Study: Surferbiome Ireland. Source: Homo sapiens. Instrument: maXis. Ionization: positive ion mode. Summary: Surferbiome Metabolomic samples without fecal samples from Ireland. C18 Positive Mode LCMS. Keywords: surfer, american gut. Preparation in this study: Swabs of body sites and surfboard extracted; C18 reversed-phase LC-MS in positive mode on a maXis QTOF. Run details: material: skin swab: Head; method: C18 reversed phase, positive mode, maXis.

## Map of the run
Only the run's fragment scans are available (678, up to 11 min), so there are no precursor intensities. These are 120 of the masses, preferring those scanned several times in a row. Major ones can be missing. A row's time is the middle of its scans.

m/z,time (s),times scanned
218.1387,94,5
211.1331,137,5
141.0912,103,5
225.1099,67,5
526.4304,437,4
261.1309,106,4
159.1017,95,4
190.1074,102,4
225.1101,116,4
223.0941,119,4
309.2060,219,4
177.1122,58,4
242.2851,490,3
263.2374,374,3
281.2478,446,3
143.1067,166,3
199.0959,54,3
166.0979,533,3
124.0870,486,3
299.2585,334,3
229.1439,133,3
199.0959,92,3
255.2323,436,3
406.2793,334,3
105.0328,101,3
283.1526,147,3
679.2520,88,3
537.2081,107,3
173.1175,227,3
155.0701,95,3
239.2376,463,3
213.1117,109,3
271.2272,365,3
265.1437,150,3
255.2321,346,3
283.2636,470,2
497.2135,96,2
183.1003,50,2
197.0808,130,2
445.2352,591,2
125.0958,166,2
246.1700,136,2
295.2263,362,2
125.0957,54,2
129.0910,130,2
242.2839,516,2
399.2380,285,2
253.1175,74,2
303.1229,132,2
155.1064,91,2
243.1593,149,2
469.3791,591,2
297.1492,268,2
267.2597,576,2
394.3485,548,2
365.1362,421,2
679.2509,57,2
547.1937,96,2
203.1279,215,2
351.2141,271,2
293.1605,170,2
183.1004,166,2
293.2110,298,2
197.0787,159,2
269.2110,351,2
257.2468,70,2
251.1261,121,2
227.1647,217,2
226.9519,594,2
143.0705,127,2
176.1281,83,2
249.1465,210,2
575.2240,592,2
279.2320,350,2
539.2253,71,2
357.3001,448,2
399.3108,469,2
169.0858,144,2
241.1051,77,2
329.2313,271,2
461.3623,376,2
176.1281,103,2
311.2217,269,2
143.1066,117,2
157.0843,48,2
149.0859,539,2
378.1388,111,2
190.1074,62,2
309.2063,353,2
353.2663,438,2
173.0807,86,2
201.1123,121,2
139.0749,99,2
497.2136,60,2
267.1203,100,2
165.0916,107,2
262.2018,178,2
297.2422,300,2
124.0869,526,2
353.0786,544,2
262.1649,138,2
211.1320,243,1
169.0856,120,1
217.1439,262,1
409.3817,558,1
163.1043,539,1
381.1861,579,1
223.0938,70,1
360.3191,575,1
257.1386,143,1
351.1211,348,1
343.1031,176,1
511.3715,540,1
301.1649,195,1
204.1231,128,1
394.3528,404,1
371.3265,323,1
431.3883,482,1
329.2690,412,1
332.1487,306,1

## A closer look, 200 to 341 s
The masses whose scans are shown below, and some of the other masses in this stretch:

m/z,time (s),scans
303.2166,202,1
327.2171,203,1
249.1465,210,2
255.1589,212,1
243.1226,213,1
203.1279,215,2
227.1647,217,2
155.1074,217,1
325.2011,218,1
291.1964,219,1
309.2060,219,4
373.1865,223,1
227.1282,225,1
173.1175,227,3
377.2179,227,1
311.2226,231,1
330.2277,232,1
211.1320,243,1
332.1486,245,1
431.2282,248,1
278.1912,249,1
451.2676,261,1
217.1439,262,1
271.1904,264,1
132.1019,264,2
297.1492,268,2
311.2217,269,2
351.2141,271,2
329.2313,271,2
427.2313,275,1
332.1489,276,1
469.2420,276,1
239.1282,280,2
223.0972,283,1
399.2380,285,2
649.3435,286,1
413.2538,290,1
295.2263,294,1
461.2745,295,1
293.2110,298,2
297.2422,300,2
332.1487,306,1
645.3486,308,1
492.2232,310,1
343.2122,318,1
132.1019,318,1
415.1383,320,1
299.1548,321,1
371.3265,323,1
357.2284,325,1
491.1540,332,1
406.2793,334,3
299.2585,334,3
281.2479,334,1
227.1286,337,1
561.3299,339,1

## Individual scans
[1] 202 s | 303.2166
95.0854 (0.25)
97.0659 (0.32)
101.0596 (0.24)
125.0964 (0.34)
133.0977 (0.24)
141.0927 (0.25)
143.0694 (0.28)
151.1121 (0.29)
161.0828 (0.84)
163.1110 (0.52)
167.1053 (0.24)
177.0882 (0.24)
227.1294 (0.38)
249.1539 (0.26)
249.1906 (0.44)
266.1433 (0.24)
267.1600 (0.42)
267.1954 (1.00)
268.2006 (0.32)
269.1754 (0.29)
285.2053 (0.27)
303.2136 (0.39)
Best ion formula, uncertain: C16H31O5+. Much of the strong signal is not assigned to this ion.

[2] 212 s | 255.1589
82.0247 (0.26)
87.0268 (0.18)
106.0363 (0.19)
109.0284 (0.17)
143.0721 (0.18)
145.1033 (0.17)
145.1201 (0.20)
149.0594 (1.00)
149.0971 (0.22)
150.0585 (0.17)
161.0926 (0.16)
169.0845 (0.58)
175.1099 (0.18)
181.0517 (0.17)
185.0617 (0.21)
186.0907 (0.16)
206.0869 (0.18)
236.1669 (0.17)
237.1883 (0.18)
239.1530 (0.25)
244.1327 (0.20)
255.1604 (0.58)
Low-mass fragments fit 149.0971 C10H13O+.

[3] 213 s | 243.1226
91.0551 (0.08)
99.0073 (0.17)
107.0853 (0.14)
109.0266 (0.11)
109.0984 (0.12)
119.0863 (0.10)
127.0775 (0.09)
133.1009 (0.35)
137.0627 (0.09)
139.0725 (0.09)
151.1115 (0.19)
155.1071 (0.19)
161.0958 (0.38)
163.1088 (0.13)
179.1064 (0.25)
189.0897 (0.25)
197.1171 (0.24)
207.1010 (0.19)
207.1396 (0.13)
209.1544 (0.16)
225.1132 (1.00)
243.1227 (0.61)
The ion is C12H19O5+. Estimated probability 0.94.
Peaks:
- 91.0551 C7H7+
- 99.0073 C4H3O3+
- 107.0853 C8H11+
- 119.0863 C9H11+
- 133.1009 C10H13+
- 151.1115 C10H15O+ (loss of C2H4O4)
- 155.1071 C9H15O2+ (loss of C3H4O3)
- 161.0958 C11H13O+
- 179.1064 C11H15O2+ (loss of CH2O2 + H2O)
- 197.1171 C11H17O3+ (loss of CH2O2)
- 207.1010 C12H15O3+ (loss of 2 H2O)
- 225.1132 C12H17O4+ (loss of H2O)
- 243.1227 precursor

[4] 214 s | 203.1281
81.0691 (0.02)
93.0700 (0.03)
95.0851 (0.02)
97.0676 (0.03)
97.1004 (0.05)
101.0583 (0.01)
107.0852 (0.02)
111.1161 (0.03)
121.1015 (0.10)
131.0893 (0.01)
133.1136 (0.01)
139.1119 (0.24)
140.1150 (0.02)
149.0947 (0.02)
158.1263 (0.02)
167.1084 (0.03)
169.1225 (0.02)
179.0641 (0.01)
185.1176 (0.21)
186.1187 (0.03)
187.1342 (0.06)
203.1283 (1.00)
The ion is C10H19O4+. Estimated probability 1.00. Likely class: Fatty Acyls.
Peaks:
- 81.0691 C6H9+
- 93.0700 C7H9+
- 95.0851 C7H11+
- 97.1004 C7H13+
- 107.0852 C8H11+
- 111.1161 C8H15+ (loss of C2H4O4)
- 121.1015 C9H13+
- 139.1119 C9H15O+ (loss of CH2O2 + H2O)
- 185.1176 C10H17O3+ (loss of H2O)
- 203.1283 precursor

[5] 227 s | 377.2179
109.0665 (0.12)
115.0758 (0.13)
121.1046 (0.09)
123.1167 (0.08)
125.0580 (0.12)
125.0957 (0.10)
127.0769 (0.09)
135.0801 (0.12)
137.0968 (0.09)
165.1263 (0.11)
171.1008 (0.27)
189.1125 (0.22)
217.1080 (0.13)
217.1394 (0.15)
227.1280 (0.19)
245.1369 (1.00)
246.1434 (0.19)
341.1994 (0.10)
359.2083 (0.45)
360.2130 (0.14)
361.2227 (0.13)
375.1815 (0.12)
Best ion formula, uncertain: C18H33O8+. Estimated probability 0.59.
Peaks:
- 115.0758 C6H11O2+
- 123.1167 C9H15+
- 125.0957 C8H13O+
- 135.0801 C9H11O+
- 137.0968 C9H13O+
- 171.1008 C9H15O3+
- 189.1125 C9H17O4+
- 217.1080 C10H17O5+
- 227.1280 C12H19O4+
- 245.1369 C12H21O5+
- 359.2083 C18H31O7+ (loss of H2O)

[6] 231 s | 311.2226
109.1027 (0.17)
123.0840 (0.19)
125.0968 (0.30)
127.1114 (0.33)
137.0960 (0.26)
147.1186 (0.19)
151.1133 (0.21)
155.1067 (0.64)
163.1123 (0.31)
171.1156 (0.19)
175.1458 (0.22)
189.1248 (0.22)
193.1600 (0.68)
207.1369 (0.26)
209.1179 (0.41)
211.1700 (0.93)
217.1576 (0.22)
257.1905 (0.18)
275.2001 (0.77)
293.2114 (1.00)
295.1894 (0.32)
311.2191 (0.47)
The ion is C18H31O4+. Estimated probability 0.99.
Peaks:
- 125.0968 C8H13O+
- 127.1114 C8H15O+
- 137.0960 C9H13O+
- 155.1067 C9H15O2+
- 163.1123 C11H15O+
- 207.1369 C13H19O2+
- 209.1179 C12H17O3+
- 211.1700 C13H23O2+
- 217.1576 C15H21O+
- 257.1905 C18H25O+ (loss of 3 H2O)
- 275.2001 C18H27O2+ (loss of 2 H2O)
- 293.2114 C18H29O3+ (loss of H2O)
- 295.1894 C17H27O4+ (loss of CH4)
- 311.2191 precursor

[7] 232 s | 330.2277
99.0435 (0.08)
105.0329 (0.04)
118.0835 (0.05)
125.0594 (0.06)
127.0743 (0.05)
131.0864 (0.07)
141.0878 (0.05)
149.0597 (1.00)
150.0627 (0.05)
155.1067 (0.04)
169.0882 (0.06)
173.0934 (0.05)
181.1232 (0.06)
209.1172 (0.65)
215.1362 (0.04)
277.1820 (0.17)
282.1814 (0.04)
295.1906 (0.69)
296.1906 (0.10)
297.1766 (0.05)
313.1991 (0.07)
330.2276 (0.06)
C17H32NO5+; most likely C17H28O5 as [M+NH4]+. No structure assigned. Estimated probability 0.92.
Peaks:
- 99.0435 C5H7O2+
- 105.0329 C7H5O+
- 125.0594 C7H9O2+
- 131.0864 C10H11+
- 149.0597 C9H9O2+
- 155.1067 C9H15O2+
- 181.1232 C11H17O2+
- 295.1906 C17H27O4+ (loss of H2O + NH3)
- 313.1991 C17H29O5+ (loss of NH3)
- 330.2276 precursor

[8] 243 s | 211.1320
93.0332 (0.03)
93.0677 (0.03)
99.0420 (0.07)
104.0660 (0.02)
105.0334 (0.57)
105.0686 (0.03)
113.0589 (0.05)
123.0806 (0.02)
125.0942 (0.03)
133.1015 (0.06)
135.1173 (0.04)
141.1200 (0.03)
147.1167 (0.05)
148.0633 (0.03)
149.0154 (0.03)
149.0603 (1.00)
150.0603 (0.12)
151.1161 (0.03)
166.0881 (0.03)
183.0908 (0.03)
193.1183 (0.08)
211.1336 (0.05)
The ion is C12H19O3+. Estimated probability 0.92.
Peaks:
- 105.0334 C7H5O+
- 113.0589 C6H9O2+ (loss of C6H10O)
- 133.1015 C10H13+ (loss of C2H6O3)
- 135.1173 C10H15+ (loss of C2H4O3)
- 147.1167 C11H15+ (loss of CH2O2 + H2O)
- 149.0603 C9H9O2+
- 211.1336 precursor

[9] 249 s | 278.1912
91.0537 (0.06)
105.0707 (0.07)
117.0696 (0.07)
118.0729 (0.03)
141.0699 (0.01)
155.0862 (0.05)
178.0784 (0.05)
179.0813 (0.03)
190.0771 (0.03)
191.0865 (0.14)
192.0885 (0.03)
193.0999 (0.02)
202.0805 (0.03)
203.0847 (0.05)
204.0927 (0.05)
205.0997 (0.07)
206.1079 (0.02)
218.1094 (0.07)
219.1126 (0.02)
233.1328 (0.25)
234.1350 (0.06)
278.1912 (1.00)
The ion is C20H24N+. Estimated probability 1.00. Likely class: Dibenzocycloheptenes.
Peaks:
- 91.0537 C7H7+
- 105.0707 C8H9+
- 117.0696 C9H9+
- 141.0699 C11H9+
- 155.0862 C12H11+
- 178.0784 C14H10+•
- 190.0771 C15H10+•
- 191.0865 C15H11+ (loss of C5H13N)
- 193.0999 C15H13+ (loss of C5H11N)
- 204.0927 C16H12+•
- 218.1094 C17H14+•
- 233.1328 C18H17+ (loss of C2H7N)
- 278.1912 precursor

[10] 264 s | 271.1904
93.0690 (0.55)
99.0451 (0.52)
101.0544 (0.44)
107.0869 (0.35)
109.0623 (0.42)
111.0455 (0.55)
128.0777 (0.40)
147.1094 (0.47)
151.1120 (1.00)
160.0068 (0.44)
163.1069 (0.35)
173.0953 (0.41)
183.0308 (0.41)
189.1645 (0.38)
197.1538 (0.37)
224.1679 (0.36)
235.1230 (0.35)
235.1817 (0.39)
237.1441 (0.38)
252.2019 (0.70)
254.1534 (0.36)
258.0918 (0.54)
Best ion formula, uncertain: C15H27O4+. Much of the strong signal is not assigned to this ion.

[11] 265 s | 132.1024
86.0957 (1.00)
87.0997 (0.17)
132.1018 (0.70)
C6H14NO2+; most likely C6H13NO2 as [M+H]+. No structure assigned. Estimated probability 0.99. Likely class: Carboxylic acids and derivatives.
Ranked candidates for C6H13NO2 [M+H]+:
- Leucine, CC(C)CC(N)C(=O)O, p=0.34
- Isoleucine, CCC(C)C(N)C(=O)O, p=0.08
- none of these, p=0.58
Peaks:
- 86.0957 C5H12N+ (loss of CH2O2)
- 132.1018 precursor

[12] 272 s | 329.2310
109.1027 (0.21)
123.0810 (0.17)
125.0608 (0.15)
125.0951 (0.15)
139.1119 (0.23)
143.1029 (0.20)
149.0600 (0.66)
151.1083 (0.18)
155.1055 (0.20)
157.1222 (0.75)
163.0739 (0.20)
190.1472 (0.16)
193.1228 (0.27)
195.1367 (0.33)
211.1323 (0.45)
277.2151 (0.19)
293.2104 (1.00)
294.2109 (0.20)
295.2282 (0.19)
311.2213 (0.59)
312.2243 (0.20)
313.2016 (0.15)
The ion is C18H33O5+. Estimated probability 0.98.
Peaks:
- 123.0810 C8H11O+
- 125.0951 C8H13O+
- 139.1119 C9H15O+
- 149.0600 C9H9O2+
- 157.1222 C9H17O2+
- 195.1367 C12H19O2+
- 211.1323 C12H19O3+
- 293.2104 C18H29O3+ (loss of 2 H2O)
- 311.2213 C18H31O4+ (loss of H2O)
- 313.2016 C17H29O5+ (loss of CH4)

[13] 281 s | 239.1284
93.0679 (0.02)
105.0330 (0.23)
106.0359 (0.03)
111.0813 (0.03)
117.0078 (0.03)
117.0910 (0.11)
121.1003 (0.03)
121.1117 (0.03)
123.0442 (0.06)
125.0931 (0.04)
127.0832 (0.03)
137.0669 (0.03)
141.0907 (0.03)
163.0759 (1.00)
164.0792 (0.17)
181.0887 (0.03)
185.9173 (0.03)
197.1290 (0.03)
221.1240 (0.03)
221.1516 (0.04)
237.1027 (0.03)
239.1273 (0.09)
C13H19O4+; most likely C13H18O4 as [M+H]+. No structure assigned. Estimated probability 0.94. Likely class: Benzene and substituted derivatives.
Peaks:
- 105.0330 C7H5O+
- 117.0910 C6H13O2+
- 123.0442 C7H7O2+
- 163.0759 C10H11O2+ (loss of C3H8O2)
- 239.1273 precursor

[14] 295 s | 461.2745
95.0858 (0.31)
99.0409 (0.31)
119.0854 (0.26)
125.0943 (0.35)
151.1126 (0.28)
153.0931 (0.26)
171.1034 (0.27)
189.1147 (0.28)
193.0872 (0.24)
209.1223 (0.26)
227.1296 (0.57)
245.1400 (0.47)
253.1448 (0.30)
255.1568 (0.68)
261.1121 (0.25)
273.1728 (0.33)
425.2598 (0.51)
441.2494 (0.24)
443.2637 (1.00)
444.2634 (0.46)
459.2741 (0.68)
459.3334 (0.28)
Mass differences fit H2O to 443.2637. Low-mass fragments fit 151.1126 C10H15O+, 119.0854 C9H11+, 95.0858 C7H11+.

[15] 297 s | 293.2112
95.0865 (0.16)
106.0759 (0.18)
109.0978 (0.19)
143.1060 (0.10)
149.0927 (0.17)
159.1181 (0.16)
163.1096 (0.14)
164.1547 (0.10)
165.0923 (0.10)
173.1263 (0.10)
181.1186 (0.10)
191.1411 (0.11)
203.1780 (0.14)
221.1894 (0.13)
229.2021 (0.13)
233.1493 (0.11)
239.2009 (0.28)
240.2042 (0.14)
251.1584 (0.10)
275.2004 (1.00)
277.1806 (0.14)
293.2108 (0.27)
The ion is C18H29O3+. Estimated probability 0.97.
Peaks:
- 95.0865 C7H11+
- 143.1060 C8H15O2+
- 221.1894 C15H25O+ (loss of C3H4O2)
- 239.2009 C15H27O2+ (loss of C3H2O)
- 275.2004 C18H27O2+ (loss of H2O)
- 277.1806 C17H25O3+ (loss of CH4)
- 293.2108 precursor

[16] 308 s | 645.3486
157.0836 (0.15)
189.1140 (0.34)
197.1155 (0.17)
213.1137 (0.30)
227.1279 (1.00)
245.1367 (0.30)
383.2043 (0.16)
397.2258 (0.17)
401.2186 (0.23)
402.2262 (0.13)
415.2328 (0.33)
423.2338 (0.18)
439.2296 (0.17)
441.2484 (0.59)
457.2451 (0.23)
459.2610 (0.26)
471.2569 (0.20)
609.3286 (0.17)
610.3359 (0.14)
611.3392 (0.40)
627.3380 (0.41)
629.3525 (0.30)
Mass differences fit H2O to 627.3380, 2 H2O to 609.3286. Candidate ion formulas, none certain: C31H50N4NaO9+, score 0.16.

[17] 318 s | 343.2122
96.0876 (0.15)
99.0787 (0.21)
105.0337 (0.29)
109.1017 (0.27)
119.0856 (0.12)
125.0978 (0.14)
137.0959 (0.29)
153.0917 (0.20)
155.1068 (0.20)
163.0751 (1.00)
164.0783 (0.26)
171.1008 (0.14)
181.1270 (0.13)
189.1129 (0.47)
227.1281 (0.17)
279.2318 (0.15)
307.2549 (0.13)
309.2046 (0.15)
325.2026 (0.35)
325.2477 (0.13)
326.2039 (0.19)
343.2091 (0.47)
Formula only (level 4): ion C18H31O6+; adduct uncertain.
Peaks:
- 105.0337 C7H5O+
- 109.1017 C8H13+
- 119.0856 C9H11+
- 137.0959 C9H13O+
- 153.0917 C9H13O2+
- 155.1068 C9H15O2+
- 163.0751 C10H11O2+
- 171.1008 C9H15O3+
- 189.1129 C9H17O4+
- 227.1281 C12H19O4+
- 325.2026 C18H29O5+ (loss of H2O)
- 343.2091 precursor

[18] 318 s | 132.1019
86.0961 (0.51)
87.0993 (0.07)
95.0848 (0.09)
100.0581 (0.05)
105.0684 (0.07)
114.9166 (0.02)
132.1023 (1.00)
C6H14NO2+; most likely C6H13NO2 as [M+H]+. No structure assigned. Estimated probability 0.98. Likely class: Carboxylic acids and derivatives.
Ranked candidates for C6H13NO2 [M+H]+:
- Leucine, CC(C)CC(N)C(=O)O, p=0.07
- Isoleucine, CCC(C)C(N)C(=O)O, p=0.05
- none of these, p=0.88
Peaks:
- 86.0961 C5H12N+ (loss of CH2O2)
- 132.1023 precursor

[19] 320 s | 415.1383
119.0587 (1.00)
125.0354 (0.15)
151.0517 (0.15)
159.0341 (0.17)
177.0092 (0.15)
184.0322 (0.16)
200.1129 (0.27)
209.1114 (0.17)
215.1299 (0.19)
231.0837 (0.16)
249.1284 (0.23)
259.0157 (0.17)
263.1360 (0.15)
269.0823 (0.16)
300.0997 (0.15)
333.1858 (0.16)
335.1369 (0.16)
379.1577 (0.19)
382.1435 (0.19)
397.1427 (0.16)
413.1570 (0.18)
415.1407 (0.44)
No confident match or formula.

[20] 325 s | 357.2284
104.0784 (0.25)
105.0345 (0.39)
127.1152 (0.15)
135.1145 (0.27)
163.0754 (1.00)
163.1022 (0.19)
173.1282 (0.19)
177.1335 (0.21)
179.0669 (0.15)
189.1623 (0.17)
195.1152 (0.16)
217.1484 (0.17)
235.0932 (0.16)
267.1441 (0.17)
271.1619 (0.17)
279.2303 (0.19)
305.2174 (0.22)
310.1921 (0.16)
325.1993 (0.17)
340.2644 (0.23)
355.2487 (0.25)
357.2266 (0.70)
No confident match or formula.

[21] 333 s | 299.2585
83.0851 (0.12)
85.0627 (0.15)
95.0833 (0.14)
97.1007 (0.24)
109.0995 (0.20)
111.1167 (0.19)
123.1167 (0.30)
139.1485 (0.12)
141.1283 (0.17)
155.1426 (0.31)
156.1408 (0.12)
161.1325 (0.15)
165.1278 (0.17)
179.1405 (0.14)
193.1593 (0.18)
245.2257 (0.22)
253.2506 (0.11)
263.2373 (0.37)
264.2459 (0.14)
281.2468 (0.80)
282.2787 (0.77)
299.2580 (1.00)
The ion is C18H35O3+. Estimated probability 1.00.
Peaks:
- 83.0851 C6H11+
- 97.1007 C7H13+
- 111.1167 C8H15+
- 123.1167 C9H15+
- 139.1485 C10H19+
- 141.1283 C9H17O+
- 155.1426 C10H19O+
- 161.1325 C12H17+
- 245.2257 C18H29+ (loss of 3 H2O)
- 263.2373 C18H31O+ (loss of 2 H2O)
- 281.2468 C18H33O2+ (loss of H2O)
- 299.2580 precursor

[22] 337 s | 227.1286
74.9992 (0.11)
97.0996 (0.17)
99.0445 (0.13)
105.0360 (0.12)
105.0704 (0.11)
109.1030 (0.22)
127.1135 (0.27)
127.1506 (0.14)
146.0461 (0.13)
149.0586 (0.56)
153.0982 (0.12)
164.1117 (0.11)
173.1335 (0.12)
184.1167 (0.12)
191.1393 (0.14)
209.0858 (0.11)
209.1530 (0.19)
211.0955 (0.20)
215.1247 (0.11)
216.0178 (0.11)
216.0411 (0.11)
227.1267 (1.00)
Best ion formula, uncertain: C12H19O4+. Much of the strong signal is not assigned to this ion.

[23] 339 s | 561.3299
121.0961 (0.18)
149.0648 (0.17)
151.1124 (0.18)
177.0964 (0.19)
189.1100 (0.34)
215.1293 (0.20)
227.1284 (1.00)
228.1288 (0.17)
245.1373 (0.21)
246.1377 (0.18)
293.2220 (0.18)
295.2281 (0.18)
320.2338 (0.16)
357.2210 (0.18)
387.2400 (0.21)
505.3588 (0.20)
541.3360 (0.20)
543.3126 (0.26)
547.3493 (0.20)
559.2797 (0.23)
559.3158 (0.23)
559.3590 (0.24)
Low-mass fragments fit 151.1124 C10H15O+.

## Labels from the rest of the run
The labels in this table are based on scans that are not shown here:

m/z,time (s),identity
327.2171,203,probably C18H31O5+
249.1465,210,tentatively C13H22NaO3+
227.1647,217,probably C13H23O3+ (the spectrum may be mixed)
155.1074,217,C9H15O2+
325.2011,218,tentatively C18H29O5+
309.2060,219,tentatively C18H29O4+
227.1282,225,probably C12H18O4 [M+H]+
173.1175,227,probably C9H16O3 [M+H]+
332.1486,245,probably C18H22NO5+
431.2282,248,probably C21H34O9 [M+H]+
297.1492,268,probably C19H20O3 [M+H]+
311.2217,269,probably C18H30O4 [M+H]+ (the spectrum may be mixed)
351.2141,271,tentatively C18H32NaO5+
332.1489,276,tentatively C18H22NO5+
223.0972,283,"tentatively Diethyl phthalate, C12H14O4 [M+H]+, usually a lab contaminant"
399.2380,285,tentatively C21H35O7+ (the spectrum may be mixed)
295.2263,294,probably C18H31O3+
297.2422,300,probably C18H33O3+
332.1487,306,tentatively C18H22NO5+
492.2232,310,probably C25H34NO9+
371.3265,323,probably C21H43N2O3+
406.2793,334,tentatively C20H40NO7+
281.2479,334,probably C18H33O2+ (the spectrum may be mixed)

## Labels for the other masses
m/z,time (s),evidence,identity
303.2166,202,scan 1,tentatively C16H31O5+ (the spectrum may be mixed)
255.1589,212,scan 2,unknown
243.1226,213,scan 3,C12H19O5+
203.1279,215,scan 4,C10H19O4+
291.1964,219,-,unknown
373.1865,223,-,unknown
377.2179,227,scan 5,tentatively C18H33O8+
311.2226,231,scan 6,C18H31O4+
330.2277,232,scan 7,probably C17H28O5 [M+NH4]+
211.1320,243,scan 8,C12H19O3+
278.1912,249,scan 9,C20H24N+
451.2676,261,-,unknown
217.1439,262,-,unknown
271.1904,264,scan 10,tentatively C15H27O4+ (the spectrum may be mixed)
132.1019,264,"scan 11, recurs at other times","probably C6H13NO2 [M+H]+ (perhaps background, or a peak's tail)"
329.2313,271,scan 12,C18H33O5+
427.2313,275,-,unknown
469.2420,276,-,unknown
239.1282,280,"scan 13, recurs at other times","probably C13H18O4 [M+H]+ (perhaps background, or a peak's tail)"
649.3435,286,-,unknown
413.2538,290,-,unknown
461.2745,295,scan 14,unknown
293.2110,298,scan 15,C18H29O3+
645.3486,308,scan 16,unknown
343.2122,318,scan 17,C18H31O6+
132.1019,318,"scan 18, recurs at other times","probably C6H13NO2 [M+H]+ (perhaps background, or a peak's tail)"
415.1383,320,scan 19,unknown
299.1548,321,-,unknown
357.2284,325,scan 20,unknown
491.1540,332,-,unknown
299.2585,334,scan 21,C18H35O3+
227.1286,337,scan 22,tentatively C12H19O4+ (the spectrum may be mixed)
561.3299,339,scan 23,unknown